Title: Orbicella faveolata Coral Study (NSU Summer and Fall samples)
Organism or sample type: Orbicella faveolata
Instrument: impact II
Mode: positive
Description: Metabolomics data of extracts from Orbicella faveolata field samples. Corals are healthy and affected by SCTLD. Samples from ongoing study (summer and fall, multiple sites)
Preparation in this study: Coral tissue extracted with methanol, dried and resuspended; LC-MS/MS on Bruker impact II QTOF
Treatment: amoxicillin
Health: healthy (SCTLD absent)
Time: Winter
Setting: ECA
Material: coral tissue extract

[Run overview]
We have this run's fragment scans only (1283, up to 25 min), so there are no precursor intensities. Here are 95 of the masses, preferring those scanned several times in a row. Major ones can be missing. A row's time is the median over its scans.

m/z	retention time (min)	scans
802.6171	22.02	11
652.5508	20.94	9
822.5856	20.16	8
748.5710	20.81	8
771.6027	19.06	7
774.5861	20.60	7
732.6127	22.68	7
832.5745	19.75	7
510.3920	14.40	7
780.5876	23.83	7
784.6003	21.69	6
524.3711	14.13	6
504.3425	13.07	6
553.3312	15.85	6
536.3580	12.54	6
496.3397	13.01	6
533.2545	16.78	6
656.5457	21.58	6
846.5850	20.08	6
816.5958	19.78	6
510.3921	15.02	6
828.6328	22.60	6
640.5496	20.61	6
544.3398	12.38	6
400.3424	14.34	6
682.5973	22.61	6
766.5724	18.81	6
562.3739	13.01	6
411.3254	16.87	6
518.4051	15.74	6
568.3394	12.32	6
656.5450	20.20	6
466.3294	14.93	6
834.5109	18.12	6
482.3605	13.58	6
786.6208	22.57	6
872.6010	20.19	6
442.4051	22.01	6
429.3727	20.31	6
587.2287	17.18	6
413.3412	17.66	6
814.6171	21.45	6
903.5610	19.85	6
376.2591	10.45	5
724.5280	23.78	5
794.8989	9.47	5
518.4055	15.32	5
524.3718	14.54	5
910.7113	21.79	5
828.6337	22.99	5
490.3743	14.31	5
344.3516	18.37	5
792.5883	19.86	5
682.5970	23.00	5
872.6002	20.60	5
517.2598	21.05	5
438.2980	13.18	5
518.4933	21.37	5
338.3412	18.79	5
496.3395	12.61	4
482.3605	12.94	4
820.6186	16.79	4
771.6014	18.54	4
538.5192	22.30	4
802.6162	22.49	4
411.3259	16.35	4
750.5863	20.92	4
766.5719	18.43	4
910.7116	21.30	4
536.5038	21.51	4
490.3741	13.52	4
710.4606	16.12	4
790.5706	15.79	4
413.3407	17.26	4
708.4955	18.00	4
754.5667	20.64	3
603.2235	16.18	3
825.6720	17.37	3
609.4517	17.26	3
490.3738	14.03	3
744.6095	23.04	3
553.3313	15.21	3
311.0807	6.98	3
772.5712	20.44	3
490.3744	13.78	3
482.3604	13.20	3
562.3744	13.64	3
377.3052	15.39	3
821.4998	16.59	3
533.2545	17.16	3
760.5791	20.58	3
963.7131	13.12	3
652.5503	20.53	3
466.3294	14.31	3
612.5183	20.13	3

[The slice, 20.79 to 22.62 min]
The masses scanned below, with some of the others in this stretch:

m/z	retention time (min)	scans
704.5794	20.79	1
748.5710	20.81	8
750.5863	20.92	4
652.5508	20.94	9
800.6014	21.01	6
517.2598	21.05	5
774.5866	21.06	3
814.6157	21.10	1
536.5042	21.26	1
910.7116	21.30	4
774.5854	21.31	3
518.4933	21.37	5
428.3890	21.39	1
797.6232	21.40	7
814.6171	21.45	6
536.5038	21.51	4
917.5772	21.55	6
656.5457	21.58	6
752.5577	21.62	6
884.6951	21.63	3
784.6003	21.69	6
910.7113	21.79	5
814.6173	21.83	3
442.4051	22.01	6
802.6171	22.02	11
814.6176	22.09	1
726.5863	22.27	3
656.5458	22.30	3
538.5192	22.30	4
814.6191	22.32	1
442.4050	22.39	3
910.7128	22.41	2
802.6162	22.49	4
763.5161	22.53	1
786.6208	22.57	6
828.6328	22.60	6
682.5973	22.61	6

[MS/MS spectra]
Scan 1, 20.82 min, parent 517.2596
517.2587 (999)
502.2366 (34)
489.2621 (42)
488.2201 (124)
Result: Likely formula C33H32N4O2 ([M+H]+, ion C33H33N4O2+).
Peak assignments: m/z 488.2201 C31H28N4O2+•; m/z 502.2366 C32H30N4O2+•; m/z 517.2587 precursor

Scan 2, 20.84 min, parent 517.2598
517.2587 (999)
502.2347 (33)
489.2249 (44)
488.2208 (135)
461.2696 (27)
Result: Tentative composition C33H33N4O2+. This scan alone may not settle the call.
Peak assignments: m/z 461.2696 C31H33N4+; m/z 488.2208 C31H28N4O2+•; m/z 502.2347 C32H30N4O2+•; m/z 517.2587 precursor

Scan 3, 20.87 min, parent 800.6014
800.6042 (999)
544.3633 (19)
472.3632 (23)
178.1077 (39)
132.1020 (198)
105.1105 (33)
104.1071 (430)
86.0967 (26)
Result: Tentative composition C48H82NO8+.
Peak assignments: m/z 86.0967 C5H12N+; m/z 104.1071 C5H14NO+; m/z 132.1020 C6H14NO2+; m/z 178.1077 C7H16NO4+; m/z 472.3632 C26H50NO6+; m/z 544.3633 C32H50NO6+; m/z 800.6042 precursor

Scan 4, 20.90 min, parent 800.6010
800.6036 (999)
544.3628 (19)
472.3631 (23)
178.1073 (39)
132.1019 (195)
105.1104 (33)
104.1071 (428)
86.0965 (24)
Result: Tentative composition C48H82NO8+.
Peak assignments: m/z 86.0965 C5H12N+; m/z 104.1071 C5H14NO+; m/z 132.1019 C6H14NO2+; m/z 178.1073 C7H16NO4+; m/z 472.3631 C26H50NO6+; m/z 544.3628 C32H50NO6+; m/z 800.6036 precursor

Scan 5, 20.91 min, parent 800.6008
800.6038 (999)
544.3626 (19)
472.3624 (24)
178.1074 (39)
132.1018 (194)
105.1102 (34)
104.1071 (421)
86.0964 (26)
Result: Tentative composition C48H82NO8+.
Peak assignments: m/z 86.0964 C5H12N+; m/z 104.1071 C5H14NO+; m/z 132.1018 C6H14NO2+; m/z 178.1074 C7H16NO4+; m/z 472.3624 C26H50NO6+; m/z 544.3626 C32H50NO6+; m/z 800.6038 precursor

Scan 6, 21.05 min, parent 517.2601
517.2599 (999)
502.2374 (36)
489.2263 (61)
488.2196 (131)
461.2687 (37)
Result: Likely formula C33H32N4O2 ([M+H]+, ion C33H33N4O2+). Likely class: Tetrapyrroles and derivatives. This scan alone may not settle the call.
Peak assignments: m/z 461.2687 C31H33N4+; m/z 488.2196 C31H28N4O2+•; m/z 502.2374 C32H30N4O2+•; m/z 517.2599 precursor
Ranked candidates for C33H32N4O2 [M+H]+: C=CC1=C(C)c2cc3[nH]c4c5c6[nH]c(cc7nc(cc1n2)C(C)=C7CC)c(C)c6C(=O)C5=C(O)CCC4C3C: 0.28; something else: 0.72

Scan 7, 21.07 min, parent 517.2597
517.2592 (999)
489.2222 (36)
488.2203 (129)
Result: Likely formula C33H32N4O2 ([M+H]+, ion C33H33N4O2+). Likely class: Tetrapyrroles and derivatives. This scan alone may not settle the call.
Peak assignments: m/z 488.2203 C31H28N4O2+•; m/z 517.2592 precursor
Ranked candidates for C33H32N4O2 [M+H]+: C=CC1=C(C)c2cc3[nH]c4c5c6[nH]c(cc7nc(cc1n2)C(C)=C7CC)c(C)c6C(=O)C5=C(O)CCC4C3C: 0.28; something else: 0.72

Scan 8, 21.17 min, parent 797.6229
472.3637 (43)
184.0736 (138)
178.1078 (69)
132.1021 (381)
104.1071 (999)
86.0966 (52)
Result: By mass alone: 132.1021 C6H14NO2+, 104.1071 C5H14NO+, 86.0966 C5H12N+. Commonly read as 104.1071 (choline), though other structures fit. No confident formula. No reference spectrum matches.

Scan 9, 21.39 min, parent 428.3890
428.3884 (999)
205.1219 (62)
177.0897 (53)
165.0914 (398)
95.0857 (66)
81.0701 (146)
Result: By mass alone: 165.0914 C10H13O2+, 95.0857 C7H11+, 81.0701 C6H9+. No confident formula. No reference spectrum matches.

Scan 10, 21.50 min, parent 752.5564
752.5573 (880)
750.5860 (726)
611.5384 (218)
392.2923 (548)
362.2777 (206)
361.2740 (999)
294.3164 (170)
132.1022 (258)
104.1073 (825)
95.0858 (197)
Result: Likely formula C43H78NO7P ([M+H]+, ion C43H79NO7P+). Likely class: Glycerophospholipids.
Peak assignments: m/z 95.0858 C7H11+; m/z 104.1073 C5H14NO+; m/z 132.1022 C6H14NO2+; m/z 294.3164 C20H40N+; m/z 361.2740 C23H37O3+; m/z 392.2923 C20H43NO4P+; m/z 611.5384 C41H71O3+; m/z 752.5573 precursor

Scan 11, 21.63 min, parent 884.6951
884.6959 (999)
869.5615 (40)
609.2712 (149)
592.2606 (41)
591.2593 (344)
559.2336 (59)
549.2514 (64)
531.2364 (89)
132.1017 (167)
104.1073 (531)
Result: By mass alone: 132.1017 C6H14NO2+, 104.1073 C5H14NO+. Commonly read as 104.1073 (choline), though other structures fit. No confident formula. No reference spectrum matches.

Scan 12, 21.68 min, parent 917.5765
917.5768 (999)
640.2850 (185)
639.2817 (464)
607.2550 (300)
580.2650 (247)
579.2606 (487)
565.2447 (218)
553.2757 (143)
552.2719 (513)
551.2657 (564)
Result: Tentative composition C56H77N4O7+. This scan alone may not settle the call.
Peak assignments: m/z 551.2657 C33H35N4O4+; m/z 552.2719 C30H38N3O7+; m/z 565.2447 C33H33N4O5+; m/z 579.2606 C34H35N4O5+; m/z 607.2550 C35H35N4O6+; m/z 639.2817 C36H39N4O7+; m/z 917.5768 precursor
Ranked candidates for C56H76N4O7 [M+H]+: C=Cc1c(C)c2cc3nc(c4c5nc(cc6[nH]c(cc1[nH]2)c(C)c6CC)C(C)=C5C(=O)OC4(OC)C(=O)OC)C(CCC(=O)OCC=C(C)CCCC(C)CCCC(C)CCCC(C)C)C3C: 0.26; C=Cc1c2[nH]c(c1C)C=C1N=C(C(=C(O)C(=O)OC)C3=NC(=CC4=NC(=C2)C(C)=C4CC)C(C)=C3C(=O)OC)C(CCC(=O)OCC=C(C)CCCC(C)CCCC(C)CCCC(C)C)C1C: 0.17; something else: 0.57

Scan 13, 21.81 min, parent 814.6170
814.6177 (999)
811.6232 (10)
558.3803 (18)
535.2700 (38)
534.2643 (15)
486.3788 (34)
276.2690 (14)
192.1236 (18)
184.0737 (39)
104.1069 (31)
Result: By mass alone: 104.1069 C5H14NO+. Commonly read as 104.1069 (choline), though other structures fit. No confident formula. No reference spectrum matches.

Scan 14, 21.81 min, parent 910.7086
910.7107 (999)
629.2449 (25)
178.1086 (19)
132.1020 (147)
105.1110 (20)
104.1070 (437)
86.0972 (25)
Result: Tentative composition C56H96NO8+.
Peak assignments: m/z 86.0972 C5H12N+; m/z 104.1070 C5H14NO+; m/z 132.1020 C6H14NO2+; m/z 910.7107 precursor

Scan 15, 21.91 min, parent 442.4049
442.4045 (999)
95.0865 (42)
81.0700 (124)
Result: Ion formula C30H52NO+; adduct and structure open. This scan alone may not settle the call.
Peak assignments: m/z 81.0700 C6H9+; m/z 95.0865 C7H11+; m/z 442.4045 precursor

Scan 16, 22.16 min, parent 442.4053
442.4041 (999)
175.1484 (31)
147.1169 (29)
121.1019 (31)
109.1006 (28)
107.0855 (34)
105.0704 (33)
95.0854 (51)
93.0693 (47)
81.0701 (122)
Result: Tentative composition C30H52NO+.
Peak assignments: m/z 81.0701 C6H9+; m/z 93.0693 C7H9+; m/z 95.0854 C7H11+; m/z 105.0704 C8H9+; m/z 107.0855 C8H11+; m/z 109.1006 C8H13+; m/z 121.1019 C9H13+; m/z 147.1169 C11H15+; m/z 175.1484 C13H19+; m/z 442.4041 precursor

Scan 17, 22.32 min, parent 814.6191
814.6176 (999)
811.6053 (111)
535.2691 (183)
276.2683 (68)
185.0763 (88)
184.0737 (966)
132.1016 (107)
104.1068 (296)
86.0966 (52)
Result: By mass alone: 132.1016 C6H14NO2+, 104.1068 C5H14NO+, 86.0966 C5H12N+. Commonly read as 104.1068 (choline), though other structures fit. No confident formula. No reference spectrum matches.

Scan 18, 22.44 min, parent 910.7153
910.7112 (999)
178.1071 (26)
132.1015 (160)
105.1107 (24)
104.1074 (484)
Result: Tentative composition C56H96NO8+.
Peak assignments: m/z 104.1074 C5H14NO+; m/z 132.1015 C6H14NO2+; m/z 178.1071 C7H16NO4+; m/z 910.7112 precursor

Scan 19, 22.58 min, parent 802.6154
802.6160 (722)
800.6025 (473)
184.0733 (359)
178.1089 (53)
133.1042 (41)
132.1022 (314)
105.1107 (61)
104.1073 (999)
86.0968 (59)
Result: By mass alone: 132.1022 C6H14NO2+, 104.1073 C5H14NO+, 86.0968 C5H12N+. Commonly read as 104.1073 (choline), though other structures fit. No confident formula. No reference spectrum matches.

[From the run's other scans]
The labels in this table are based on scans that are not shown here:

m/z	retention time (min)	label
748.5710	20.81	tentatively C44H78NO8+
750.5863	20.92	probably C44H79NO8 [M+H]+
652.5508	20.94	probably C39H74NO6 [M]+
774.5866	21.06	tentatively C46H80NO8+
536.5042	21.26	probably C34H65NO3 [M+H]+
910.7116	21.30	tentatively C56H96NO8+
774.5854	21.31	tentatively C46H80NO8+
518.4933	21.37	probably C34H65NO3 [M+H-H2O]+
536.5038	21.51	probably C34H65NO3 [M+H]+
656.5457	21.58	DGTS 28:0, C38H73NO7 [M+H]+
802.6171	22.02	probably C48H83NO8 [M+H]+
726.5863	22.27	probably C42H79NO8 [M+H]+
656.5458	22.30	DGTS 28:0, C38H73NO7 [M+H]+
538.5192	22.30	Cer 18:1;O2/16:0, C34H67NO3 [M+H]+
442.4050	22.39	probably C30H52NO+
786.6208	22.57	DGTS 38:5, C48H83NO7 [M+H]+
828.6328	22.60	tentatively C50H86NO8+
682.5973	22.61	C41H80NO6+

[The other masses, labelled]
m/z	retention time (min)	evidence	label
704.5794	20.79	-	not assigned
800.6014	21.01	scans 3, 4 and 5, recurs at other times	tentatively C48H82NO8+ (perhaps background, or a peak's tail)
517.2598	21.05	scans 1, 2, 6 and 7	probably C33H32N4O2 [M+H]+
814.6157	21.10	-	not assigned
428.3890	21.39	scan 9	not assigned
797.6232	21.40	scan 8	not assigned
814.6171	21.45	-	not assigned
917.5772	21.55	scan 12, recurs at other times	tentatively C56H77N4O7+ (perhaps background, or a peak's tail)
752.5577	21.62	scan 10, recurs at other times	probably C43H78NO7P [M+H]+ (perhaps background, or a peak's tail)
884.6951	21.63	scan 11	not assigned
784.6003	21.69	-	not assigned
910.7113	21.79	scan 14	tentatively C56H96NO8+
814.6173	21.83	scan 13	not assigned
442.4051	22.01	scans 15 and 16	probably C30H52NO+
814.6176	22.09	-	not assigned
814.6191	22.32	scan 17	not assigned
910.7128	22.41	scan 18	tentatively C56H96NO8+
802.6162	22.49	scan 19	not assigned
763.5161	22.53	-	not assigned